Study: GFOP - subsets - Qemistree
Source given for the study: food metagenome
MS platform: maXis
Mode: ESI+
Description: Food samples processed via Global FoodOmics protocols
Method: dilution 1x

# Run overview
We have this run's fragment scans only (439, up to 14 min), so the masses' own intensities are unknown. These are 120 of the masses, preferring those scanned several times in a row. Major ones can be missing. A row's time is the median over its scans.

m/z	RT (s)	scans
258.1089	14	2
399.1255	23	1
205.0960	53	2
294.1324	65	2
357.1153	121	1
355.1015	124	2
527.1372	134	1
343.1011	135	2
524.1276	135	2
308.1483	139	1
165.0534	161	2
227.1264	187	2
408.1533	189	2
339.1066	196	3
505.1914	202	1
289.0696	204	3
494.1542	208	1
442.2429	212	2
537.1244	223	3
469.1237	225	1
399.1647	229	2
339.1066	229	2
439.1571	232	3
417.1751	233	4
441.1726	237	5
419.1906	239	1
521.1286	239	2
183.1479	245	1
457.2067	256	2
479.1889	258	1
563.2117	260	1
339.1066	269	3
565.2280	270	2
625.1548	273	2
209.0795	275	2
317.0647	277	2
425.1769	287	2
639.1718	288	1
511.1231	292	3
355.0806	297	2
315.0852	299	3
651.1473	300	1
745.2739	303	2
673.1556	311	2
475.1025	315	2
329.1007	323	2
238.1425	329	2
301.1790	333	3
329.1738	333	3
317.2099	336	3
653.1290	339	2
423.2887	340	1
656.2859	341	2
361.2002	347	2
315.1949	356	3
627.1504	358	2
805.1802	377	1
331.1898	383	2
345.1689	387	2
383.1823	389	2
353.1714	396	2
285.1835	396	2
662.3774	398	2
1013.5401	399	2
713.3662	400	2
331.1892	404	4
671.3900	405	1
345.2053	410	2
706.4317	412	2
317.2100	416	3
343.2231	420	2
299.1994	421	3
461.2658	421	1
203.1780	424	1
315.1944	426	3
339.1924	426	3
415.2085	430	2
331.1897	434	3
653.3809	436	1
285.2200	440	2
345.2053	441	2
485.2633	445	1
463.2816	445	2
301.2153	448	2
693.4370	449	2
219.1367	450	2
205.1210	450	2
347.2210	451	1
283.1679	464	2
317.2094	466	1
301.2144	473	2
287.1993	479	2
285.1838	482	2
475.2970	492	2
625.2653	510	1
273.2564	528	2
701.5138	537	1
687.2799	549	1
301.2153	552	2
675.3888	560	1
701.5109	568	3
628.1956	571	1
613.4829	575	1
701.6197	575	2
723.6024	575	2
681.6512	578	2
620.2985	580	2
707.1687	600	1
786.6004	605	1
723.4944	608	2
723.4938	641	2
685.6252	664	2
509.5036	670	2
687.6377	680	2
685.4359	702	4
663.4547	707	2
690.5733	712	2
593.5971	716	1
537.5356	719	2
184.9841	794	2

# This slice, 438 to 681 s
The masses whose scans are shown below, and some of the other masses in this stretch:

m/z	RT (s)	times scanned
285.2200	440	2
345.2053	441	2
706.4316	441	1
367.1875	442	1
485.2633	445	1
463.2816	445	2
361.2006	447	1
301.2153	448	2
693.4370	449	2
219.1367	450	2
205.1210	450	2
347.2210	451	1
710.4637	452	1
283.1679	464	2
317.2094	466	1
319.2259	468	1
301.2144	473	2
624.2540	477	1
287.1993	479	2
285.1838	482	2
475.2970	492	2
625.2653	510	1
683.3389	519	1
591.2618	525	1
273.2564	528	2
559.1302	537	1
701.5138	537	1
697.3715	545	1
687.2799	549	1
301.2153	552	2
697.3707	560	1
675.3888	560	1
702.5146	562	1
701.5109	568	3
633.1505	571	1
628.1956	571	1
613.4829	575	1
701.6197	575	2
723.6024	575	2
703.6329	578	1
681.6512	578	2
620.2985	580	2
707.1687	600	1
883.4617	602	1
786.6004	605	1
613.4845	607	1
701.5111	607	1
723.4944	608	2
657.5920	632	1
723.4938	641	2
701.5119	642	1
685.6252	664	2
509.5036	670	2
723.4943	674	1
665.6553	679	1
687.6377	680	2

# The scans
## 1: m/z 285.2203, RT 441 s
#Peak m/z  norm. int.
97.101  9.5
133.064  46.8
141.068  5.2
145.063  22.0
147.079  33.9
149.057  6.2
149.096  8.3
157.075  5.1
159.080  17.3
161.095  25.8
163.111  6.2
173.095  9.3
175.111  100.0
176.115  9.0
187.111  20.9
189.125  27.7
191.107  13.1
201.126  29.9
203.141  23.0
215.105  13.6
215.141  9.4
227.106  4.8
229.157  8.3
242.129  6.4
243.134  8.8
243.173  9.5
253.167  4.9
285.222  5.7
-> Fragments: 201.126 C14H17O+, 189.125 C13H17O+, 175.111 C12H15O+, 161.095 C11H13O+, 147.079 C10H11O+, 133.064 C9H9O+. Composition C20H29O+; not identified further. Likely class: Prenol lipids.

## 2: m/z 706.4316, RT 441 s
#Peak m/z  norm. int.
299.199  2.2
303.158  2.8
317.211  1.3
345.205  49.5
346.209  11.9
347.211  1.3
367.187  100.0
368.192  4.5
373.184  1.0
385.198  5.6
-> C42H60NO8+; most likely C21H28O4 as [2M+NH4]+. No structure assigned. This ion alone may not settle the call.

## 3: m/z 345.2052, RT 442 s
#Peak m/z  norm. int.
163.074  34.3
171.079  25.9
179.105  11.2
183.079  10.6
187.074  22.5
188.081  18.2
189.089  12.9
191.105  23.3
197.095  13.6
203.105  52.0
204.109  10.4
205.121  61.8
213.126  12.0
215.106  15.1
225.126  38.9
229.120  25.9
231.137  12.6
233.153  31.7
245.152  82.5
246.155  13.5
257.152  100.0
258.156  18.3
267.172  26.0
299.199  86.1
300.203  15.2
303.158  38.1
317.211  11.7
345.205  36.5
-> Comes out with scan 2, and the two masses fit one molecule, C21H28O4, as [2M+NH4]+ there and [M+H]+ here. So this ion is probably C21H29O4+.

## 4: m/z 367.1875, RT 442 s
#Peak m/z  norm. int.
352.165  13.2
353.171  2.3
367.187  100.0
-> Appears at about the same time as scan 2, and together they fit one molecule, C21H28O4, as [2M+NH4]+ there and [M+Na]+ here. That would make the ion C21H28NaO4+.

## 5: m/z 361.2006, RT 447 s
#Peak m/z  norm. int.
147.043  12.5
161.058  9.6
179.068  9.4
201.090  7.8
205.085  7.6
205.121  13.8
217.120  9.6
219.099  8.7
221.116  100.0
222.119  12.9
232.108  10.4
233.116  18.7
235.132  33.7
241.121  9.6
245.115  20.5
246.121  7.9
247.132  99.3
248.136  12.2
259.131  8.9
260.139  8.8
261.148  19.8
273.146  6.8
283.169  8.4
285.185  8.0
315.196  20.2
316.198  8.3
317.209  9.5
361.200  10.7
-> Assigned product ions: 247.132 C15H19O3+, 245.115 C15H17O3+, 235.132 C14H19O3+, 221.116 C13H17O3+. Composition C21H29O5+; not identified further.

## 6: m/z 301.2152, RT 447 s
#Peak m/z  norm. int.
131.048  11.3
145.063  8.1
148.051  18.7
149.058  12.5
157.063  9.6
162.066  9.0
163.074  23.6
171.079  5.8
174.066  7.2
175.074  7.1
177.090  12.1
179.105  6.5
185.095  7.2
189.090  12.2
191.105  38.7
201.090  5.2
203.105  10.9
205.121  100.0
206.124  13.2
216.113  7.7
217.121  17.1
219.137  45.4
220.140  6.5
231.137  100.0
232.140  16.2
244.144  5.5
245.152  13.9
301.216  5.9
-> Assigned ions: 231.137 C15H19O2+, 205.121 C13H17O2+. Composition C20H29O2+; not identified further.

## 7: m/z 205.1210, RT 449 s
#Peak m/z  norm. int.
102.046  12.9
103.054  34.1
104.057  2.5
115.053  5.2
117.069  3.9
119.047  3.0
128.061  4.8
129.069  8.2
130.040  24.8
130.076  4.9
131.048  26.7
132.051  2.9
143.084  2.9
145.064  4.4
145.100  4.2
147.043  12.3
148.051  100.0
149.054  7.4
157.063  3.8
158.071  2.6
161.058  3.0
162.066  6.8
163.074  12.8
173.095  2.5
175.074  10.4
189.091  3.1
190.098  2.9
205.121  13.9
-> Fragments: 131.048 C9H7O+, 103.054 C8H7+. Composition C13H17O2+; not identified further. May be an in-source fragment.

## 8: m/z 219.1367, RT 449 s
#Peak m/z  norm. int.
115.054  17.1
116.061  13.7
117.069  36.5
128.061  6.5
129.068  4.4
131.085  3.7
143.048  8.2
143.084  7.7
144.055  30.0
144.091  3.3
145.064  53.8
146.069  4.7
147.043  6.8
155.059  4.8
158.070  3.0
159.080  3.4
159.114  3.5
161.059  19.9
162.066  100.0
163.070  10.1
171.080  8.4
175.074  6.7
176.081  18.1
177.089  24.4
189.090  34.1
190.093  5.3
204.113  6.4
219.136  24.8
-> Assigned product ions: 145.064 C10H9O+, 117.069 C9H9+. Composition C14H19O2+; not identified further.

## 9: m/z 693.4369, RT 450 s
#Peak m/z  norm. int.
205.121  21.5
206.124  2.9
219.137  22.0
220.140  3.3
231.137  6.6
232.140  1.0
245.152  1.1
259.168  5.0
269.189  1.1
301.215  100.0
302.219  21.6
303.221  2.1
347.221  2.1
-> Composition C42H61O8+; not identified further.
Possible structures for C21H30O4 [2M+H]+ (probability): COc1c(C(C)C)cc2c(c1O)C1(C(=O)O)CCCC(C)(C)C1CC2 23%; COc1c(O)c(C(C)C)cc2c1C1(C(=O)O)CCCC(C)(C)C1CC2 18%; 12-Hydroxy-11-methoxy-8,11,13-abietatrien-20-oic acid, CCCc1cc2c(c(OC)c1O)C1(C(=O)O)CCCC(C)(C)C1CC2 16%; COC(=O)C12CCCC(C)(C)C1CCc1cc(C(C)C)c(O)c(O)c12 8%; COc1c(C(C)C)cc2c(c1O)C1(C)CCCC(C)(C(=O)O)C1CC2 3%; something else 32%

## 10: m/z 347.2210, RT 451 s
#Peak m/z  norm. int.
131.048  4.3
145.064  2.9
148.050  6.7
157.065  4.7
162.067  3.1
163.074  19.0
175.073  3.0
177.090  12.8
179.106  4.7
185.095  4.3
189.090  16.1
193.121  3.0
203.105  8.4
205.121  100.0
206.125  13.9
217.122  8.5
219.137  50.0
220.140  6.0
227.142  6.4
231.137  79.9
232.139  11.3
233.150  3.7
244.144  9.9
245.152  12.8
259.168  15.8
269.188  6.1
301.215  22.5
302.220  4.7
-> Mass differences fit CH2O2 to 301.215. Fragments: 301.215 C20H29O2+, 231.137 C15H19O2+, 219.137 C14H19O2+, 205.121 C13H17O2+, 189.090 C12H13O2+, 163.074 C10H11O2+. [M+H]+ of C21H30O4; a weak lead is COc1c(C(C)C)cc2c(c1O)C1(C(=O)O)CCCC(C)(C)C1CC2 or something close to it.
Possible structures for C21H30O4 [M+H]+ (probability): COc1c(C(C)C)cc2c(c1O)C1(C(=O)O)CCCC(C)(C)C1CC2 21%; COc1c(O)c(C(C)C)cc2c1C1(C(=O)O)CCCC(C)(C)C1CC2 15%; COC(=O)C12CCCC(C)(C)C1CCc1cc(C(C)C)c(O)c(O)c12 13%; 12-Hydroxy-11-methoxy-8,11,13-abietatrien-20-oic acid, CCCc1cc2c(c(OC)c1O)C1(C(=O)O)CCCC(C)(C)C1CC2 9%; CC(C)c1cc2c(c(O)c1O)C1(C(=O)O)CCCC(C)(C)C1(C)CC2 4%; something else 38%

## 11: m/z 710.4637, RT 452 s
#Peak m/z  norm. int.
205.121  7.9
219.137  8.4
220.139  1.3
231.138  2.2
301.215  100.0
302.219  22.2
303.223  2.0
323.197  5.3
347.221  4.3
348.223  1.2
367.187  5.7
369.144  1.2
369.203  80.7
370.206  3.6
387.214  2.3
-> [2M+NH4]+ of C21H30O4; a weak lead is COc1c(C(C)C)cc2c(c1O)C1(C(=O)O)CCCC(C)(C)C1CC2 or something close to it. This ion alone may not settle the call.

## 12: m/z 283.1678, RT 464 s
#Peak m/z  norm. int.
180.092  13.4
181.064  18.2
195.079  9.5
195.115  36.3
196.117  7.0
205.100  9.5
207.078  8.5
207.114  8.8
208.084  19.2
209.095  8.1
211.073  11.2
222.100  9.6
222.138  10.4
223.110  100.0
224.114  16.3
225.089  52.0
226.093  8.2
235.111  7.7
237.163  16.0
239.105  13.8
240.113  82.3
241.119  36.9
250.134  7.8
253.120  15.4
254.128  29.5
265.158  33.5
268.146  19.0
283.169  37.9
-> Assigned product ions: 225.089 C15H13O2+, 223.110 C16H15O+. [M+H]+ of Miltirone (C19H22O2); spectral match. CC(C)C1=Cc2ccc3c(c2C(=O)C1=O)CCCC3(C)C

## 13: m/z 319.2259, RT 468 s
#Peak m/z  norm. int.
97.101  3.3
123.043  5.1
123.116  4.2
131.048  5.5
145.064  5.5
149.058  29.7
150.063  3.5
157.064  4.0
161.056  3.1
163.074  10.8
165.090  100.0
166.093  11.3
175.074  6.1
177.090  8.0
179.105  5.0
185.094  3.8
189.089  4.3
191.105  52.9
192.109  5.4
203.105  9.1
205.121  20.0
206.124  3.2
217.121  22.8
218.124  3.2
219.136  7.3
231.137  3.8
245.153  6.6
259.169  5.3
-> Fragments: 217.121 C14H17O2+, 191.105 C12H15O2+, 165.090 C10H13O2+, 149.058 C9H9O2+. C20H31O3+; most likely C20H30O3 as [M+H]+. No structure assigned.

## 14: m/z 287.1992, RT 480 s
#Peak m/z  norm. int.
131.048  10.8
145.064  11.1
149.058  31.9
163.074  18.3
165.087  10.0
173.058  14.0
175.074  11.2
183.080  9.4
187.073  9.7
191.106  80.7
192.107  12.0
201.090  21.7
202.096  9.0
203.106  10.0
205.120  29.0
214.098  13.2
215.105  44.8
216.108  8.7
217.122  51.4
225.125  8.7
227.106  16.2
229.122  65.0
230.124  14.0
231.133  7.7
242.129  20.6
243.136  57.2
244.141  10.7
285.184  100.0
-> C19H27O2+; most likely C19H26O2 as [M+H]+. No structure assigned.

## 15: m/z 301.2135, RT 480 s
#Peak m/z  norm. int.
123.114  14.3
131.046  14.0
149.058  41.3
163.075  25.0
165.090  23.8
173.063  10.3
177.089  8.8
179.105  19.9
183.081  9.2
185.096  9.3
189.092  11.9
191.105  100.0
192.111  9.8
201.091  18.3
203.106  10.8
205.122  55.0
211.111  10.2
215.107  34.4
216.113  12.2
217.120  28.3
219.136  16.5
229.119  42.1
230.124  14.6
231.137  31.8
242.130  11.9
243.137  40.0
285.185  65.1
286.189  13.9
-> Assigned ions: 285.185 C19H25O2+, 191.105 C12H15O2+. Best ion formula, uncertain: C20H29O2+.

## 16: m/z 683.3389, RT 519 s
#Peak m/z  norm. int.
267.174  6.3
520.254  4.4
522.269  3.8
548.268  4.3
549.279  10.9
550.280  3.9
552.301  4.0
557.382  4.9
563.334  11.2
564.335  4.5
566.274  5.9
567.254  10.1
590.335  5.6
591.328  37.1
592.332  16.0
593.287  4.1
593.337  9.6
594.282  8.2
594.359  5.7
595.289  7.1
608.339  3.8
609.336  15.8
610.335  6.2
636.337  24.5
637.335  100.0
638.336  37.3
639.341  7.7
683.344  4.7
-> Mass differences fit CH2O2 to 637.335, C2H2O3 to 609.336. Ranked ion formulas (unconfirmed): C39H47N4O7+ 0.15.

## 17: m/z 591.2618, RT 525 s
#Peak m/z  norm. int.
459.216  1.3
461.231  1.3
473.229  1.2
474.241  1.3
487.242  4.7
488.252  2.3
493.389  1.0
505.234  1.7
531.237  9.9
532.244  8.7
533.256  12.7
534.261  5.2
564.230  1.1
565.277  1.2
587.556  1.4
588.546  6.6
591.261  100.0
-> Mass differences fit C2H4O2 to 531.237, C5H8O4 to 459.216.

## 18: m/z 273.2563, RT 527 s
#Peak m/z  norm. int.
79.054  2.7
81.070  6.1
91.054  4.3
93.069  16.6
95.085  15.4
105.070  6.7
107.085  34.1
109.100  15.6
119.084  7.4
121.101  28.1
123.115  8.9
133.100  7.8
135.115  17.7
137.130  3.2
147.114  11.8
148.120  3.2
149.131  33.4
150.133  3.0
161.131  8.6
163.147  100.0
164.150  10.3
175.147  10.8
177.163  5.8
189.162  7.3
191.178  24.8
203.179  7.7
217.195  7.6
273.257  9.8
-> Assigned product ions: 163.147 C12H19+, 107.085 C8H11+. Composition C20H33+; not identified further.

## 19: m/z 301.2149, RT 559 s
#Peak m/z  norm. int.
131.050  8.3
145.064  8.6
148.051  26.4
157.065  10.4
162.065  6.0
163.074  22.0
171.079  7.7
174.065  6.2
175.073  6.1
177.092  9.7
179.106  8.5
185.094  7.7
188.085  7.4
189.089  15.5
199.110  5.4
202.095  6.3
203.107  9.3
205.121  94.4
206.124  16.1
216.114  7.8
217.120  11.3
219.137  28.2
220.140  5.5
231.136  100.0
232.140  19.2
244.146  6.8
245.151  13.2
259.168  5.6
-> Assigned product ions: 231.136 C15H19O2+, 205.121 C13H17O2+. Composition C20H29O2+; not identified further.

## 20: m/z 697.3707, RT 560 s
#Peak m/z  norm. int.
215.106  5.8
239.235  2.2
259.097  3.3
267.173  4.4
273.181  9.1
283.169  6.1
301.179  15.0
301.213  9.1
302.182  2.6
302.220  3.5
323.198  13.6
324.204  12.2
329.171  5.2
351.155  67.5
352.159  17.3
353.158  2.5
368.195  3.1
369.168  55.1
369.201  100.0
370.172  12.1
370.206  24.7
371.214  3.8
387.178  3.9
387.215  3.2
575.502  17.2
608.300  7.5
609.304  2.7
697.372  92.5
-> Best ion formula, uncertain: C41H54NaO8+. This ion alone may not settle the call.

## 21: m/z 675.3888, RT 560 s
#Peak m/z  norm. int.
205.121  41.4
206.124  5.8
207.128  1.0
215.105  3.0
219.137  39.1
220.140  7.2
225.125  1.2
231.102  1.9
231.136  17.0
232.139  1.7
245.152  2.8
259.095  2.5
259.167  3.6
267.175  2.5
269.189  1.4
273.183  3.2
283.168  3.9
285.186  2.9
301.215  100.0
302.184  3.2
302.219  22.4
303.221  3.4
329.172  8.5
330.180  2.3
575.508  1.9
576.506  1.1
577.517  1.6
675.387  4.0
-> Peaks explained: 301.215 C20H29O2+, 231.136 C15H19O2+, 219.137 C14H19O2+, 205.121 C13H17O2+. Best ion formula, uncertain: C41H55O8+.

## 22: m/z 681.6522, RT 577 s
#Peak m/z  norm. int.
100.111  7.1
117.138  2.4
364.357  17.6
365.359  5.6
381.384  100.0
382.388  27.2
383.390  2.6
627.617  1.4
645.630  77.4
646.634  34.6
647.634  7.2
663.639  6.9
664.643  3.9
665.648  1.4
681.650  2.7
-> Mass differences fit 2 H2O to 645.630. Peaks explained: 645.630 C42H81N2O2+, 381.384 C24H49N2O+, 364.357 C24H46NO+, 100.111 C6H14N+. [M+H]+ of C42H84N2O4; a weak lead is CCCCCCC(O)CCCCCCCCCCC(=O)NCCCCCCNC(=O)CCCCCCCCCCC(O)CCCCCC or something close to it.

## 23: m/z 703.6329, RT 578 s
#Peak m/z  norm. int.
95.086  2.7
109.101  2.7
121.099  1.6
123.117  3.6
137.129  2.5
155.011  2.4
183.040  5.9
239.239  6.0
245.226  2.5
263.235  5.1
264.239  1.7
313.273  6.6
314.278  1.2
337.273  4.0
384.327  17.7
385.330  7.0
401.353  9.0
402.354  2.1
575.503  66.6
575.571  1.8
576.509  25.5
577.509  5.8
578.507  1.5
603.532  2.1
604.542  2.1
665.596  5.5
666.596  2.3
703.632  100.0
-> Comes out with scan 22, and the two masses fit one molecule, C42H84N2O4, as [M+H]+ there and [M+Na]+ here. So this ion is probably C42H84N2NaO4+.

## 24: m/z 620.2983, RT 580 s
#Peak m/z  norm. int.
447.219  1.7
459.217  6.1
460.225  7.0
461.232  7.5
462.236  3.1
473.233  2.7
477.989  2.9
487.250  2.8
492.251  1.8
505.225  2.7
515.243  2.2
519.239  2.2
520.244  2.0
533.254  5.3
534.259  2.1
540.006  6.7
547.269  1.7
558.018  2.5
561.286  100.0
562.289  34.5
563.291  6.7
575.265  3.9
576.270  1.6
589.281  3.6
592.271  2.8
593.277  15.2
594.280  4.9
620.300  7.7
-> Ranked ion formulas (unconfirmed): C39H42NO6+ 0.13.

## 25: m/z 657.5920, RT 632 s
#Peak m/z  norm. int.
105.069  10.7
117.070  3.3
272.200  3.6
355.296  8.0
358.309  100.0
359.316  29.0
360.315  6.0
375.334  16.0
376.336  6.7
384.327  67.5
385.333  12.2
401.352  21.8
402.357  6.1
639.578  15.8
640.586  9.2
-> Mass differences fit H2O to 639.578. Fragments: 401.352 C26H45N2O+, 384.327 C26H42NO+, 358.309 C24H40NO+. Best ion formula, uncertain: C42H77N2O3+.

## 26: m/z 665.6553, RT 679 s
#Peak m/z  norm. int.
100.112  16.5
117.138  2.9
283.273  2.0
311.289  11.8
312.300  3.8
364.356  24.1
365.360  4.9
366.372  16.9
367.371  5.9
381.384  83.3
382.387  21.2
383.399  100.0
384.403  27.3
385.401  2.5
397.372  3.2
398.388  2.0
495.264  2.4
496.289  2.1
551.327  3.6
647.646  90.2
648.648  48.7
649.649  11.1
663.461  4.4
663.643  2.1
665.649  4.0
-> Peaks explained: 647.646 C42H83N2O2+, 383.399 C24H51N2O+. C42H85N2O3+; most likely C42H84N2O3 as [M+H]+. No structure assigned. Likely class: Fatty Acyls.
Possible structures for C42H84N2O3 [M+H]+ (probability): CCCCCCCCCCCCCCCCCC(=O)NCCCCCCNC(=O)CCCCCCCCCCC(O)CCCCCC (in silico) 19%; something else 81%

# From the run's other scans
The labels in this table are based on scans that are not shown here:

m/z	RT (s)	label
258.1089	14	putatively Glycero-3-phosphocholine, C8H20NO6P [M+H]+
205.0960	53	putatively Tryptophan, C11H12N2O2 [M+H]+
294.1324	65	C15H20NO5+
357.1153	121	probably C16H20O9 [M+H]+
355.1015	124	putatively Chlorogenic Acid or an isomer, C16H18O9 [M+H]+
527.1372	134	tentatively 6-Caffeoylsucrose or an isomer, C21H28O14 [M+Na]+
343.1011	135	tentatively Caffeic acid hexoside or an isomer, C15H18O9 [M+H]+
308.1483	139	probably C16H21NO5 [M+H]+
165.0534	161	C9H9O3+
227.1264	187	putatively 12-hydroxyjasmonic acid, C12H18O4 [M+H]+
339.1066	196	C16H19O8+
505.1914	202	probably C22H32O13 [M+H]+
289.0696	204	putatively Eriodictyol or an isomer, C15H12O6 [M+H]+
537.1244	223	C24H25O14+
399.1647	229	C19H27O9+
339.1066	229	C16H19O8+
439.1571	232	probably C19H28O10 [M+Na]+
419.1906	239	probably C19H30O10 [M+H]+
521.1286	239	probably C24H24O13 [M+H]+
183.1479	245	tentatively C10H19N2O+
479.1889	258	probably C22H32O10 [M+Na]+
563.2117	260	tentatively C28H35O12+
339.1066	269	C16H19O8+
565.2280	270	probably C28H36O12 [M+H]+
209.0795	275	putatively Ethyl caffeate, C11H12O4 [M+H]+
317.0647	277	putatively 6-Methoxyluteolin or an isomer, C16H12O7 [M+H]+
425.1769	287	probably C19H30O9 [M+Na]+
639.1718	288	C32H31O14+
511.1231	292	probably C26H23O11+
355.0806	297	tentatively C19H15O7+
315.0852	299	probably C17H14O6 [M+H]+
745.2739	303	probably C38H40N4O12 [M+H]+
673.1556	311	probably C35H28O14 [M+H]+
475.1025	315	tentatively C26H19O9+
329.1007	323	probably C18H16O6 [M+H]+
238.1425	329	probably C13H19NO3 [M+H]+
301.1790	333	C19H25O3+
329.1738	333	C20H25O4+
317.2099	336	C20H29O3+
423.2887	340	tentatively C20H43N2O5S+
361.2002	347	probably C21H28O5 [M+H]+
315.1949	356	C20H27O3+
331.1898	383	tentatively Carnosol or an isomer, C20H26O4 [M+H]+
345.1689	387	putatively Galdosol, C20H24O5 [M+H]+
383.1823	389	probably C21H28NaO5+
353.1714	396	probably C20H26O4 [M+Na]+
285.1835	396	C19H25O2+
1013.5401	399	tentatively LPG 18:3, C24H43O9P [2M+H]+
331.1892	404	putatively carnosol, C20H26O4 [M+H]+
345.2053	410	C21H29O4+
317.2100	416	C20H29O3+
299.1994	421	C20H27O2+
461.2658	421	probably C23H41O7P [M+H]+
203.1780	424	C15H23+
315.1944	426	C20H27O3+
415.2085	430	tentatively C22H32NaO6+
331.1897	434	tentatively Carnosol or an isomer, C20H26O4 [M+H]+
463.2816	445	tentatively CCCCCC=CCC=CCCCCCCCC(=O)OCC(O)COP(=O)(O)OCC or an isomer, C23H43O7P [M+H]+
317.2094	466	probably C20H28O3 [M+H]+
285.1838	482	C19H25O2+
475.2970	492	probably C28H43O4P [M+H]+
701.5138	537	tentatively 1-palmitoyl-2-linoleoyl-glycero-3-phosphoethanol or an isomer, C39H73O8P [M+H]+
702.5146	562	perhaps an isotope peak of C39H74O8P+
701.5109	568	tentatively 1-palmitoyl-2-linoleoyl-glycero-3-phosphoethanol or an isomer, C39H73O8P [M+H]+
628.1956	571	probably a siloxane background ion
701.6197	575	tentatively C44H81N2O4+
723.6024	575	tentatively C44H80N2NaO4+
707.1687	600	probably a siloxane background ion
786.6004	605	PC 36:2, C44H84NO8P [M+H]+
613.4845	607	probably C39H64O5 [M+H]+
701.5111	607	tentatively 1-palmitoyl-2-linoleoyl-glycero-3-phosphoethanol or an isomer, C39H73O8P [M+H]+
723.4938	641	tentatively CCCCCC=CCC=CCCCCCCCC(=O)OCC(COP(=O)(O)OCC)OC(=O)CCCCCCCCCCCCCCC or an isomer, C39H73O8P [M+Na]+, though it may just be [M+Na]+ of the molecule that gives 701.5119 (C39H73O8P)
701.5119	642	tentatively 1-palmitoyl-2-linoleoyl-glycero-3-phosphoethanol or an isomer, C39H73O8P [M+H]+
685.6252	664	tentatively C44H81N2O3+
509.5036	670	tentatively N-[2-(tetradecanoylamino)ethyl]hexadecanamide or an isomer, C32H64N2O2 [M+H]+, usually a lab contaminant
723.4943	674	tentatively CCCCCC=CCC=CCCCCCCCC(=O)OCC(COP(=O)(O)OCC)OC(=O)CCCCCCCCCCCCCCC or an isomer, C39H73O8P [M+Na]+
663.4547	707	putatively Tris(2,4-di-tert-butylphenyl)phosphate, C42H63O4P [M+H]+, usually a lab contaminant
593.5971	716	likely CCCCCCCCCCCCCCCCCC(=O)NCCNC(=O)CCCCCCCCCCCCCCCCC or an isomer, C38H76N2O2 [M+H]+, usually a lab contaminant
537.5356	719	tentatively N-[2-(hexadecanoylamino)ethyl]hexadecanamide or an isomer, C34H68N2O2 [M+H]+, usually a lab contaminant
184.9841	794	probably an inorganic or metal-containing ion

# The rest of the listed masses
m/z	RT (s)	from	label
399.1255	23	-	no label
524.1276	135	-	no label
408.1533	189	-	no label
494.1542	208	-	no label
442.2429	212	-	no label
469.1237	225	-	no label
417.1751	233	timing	probably [M+H]+ of the molecule that gives 439.1571 (C19H28O10)
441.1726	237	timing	probably [M+Na]+ of the molecule that gives 419.1906 (C19H30O10)
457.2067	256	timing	probably [M+H]+ of the molecule that gives 479.1889 (C22H32O10)
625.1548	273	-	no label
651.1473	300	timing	probably [2M+Na]+ of the molecule that gives 315.0852 (C17H14O6)
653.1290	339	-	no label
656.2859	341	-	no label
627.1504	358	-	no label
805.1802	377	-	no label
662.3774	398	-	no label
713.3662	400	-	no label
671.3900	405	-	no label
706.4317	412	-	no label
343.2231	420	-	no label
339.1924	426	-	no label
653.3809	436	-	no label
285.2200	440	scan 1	C20H29O+
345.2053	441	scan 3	probably C21H28O4 [M+H]+
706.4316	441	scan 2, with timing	probably [2M+NH4]+ of the molecule that gives 345.2053 (C21H28O4)
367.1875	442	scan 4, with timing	probably [M+Na]+ of the molecule that gives 345.2053 (C21H28O4)
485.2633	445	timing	probably [M+Na]+ of the molecule that gives 463.2816 (tentatively CCCCCC=CCC=CCCCCCCCC(=O)OCC(O)COP(=O)(O)OCC or an isomer)
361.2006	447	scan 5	C21H29O5+
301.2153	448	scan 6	C20H29O2+
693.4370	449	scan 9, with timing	probably [2M+H]+ of the molecule that gives 347.2210 (C21H30O4)
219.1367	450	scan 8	C14H19O2+
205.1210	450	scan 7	C13H17O2+
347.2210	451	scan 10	tentatively COc1c(C(C)C)cc2c(c1O)C1(C(=O)O)CCCC(C)(C)C1CC2 or an isomer, C21H30O4 [M+H]+
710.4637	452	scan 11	tentatively COc1c(C(C)C)cc2c(c1O)C1(C(=O)O)CCCC(C)(C)C1CC2 or an isomer, C21H30O4 [2M+NH4]+
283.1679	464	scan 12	putatively Miltirone, C19H22O2 [M+H]+
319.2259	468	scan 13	probably C20H30O3 [M+H]+
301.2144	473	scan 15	tentatively C20H29O2+
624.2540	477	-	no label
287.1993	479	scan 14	probably C19H26O2 [M+H]+
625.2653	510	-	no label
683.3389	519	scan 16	no label
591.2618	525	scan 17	no label
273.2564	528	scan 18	C20H33+
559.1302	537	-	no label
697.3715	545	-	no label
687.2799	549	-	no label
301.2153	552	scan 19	C20H29O2+
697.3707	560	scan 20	tentatively C41H54NaO8+
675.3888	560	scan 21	tentatively C41H55O8+
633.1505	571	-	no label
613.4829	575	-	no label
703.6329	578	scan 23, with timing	probably [M+Na]+ of the molecule that gives 681.6512 (C42H84N2O4), usually a lab contaminant
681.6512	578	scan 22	tentatively CCCCCCC(O)CCCCCCCCCCC(=O)NCCCCCCNC(=O)CCCCCCCCCCC(O)CCCCCC or an isomer, C42H84N2O4 [M+H]+, usually a lab contaminant
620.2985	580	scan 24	no label
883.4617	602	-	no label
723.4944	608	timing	probably [M+Na]+ of the molecule that gives 701.5111 (C39H73O8P)
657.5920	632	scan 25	tentatively C42H77N2O3+
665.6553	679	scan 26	probably C42H84N2O3 [M+H]+
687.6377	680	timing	probably [M+Na]+ of the molecule that gives 665.6553 (C42H84N2O3)
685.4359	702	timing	probably [M+Na]+ of the molecule that gives 663.4547 (putatively Tris(2,4-di-tert-butylphenyl)phosphate), usually a lab contaminant
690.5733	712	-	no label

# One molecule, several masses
- At 232 s, 2 masses probably come from one molecule, C19H28O10: 439.1571 [M+Na]+ and 417.1751 [M+H]+.
- At 239 s, 2 masses probably come from one molecule, C19H30O10: 419.1906 [M+H]+ and 441.1726 [M+Na]+.
- At 258 s, 2 masses probably come from one molecule, C22H32O10: 479.1889 [M+Na]+ and 457.2067 [M+H]+.
- At 299 s, 2 masses probably come from one molecule, C17H14O6: 315.0852 [M+H]+ and 651.1473 [2M+Na]+.
- At 441 s, 3 masses probably come from one molecule, C21H28O4: 345.2053 [M+H]+, 367.1875 [M+Na]+ and 706.4316 [2M+NH4]+.
- At 445 s, 2 masses probably come from one molecule, tentatively CCCCCC=CCC=CCCCCCCCC(=O)OCC(O)COP(=O)(O)OCC or an isomer (C23H43O7P): 463.2816 [M+H]+ and 485.2633 [M+Na]+.
- At 451 s, 2 masses probably come from one molecule, tentatively COc1c(C(C)C)cc2c(c1O)C1(C(=O)O)CCCC(C)(C)C1CC2 or an isomer (C21H30O4): 347.2210 [M+H]+ and 693.4370 [2M+H]+.
- At 578 s, 2 masses probably come from one molecule, tentatively CCCCCCC(O)CCCCCCCCCCC(=O)NCCCCCCNC(=O)CCCCCCCCCCC(O)CCCCCC or an isomer (C42H84N2O4), usually a lab contaminant: 681.6512 [M+H]+ and 703.6329 [M+Na]+.
- At 607 s, 2 masses probably come from one molecule, tentatively 1-palmitoyl-2-linoleoyl-glycero-3-phosphoethanol or an isomer (C39H73O8P): 701.5111 [M+H]+ and 723.4944 [M+Na]+.
- At 679 s, 2 masses probably come from one molecule, C42H84N2O3: 665.6553 [M+H]+ and 687.6377 [M+Na]+.
- At 707 s, 2 masses probably come from one molecule, putatively Tris(2,4-di-tert-butylphenyl)phosphate (C42H63O4P), usually a lab contaminant: 663.4547 [M+H]+ and 685.4359 [M+Na]+.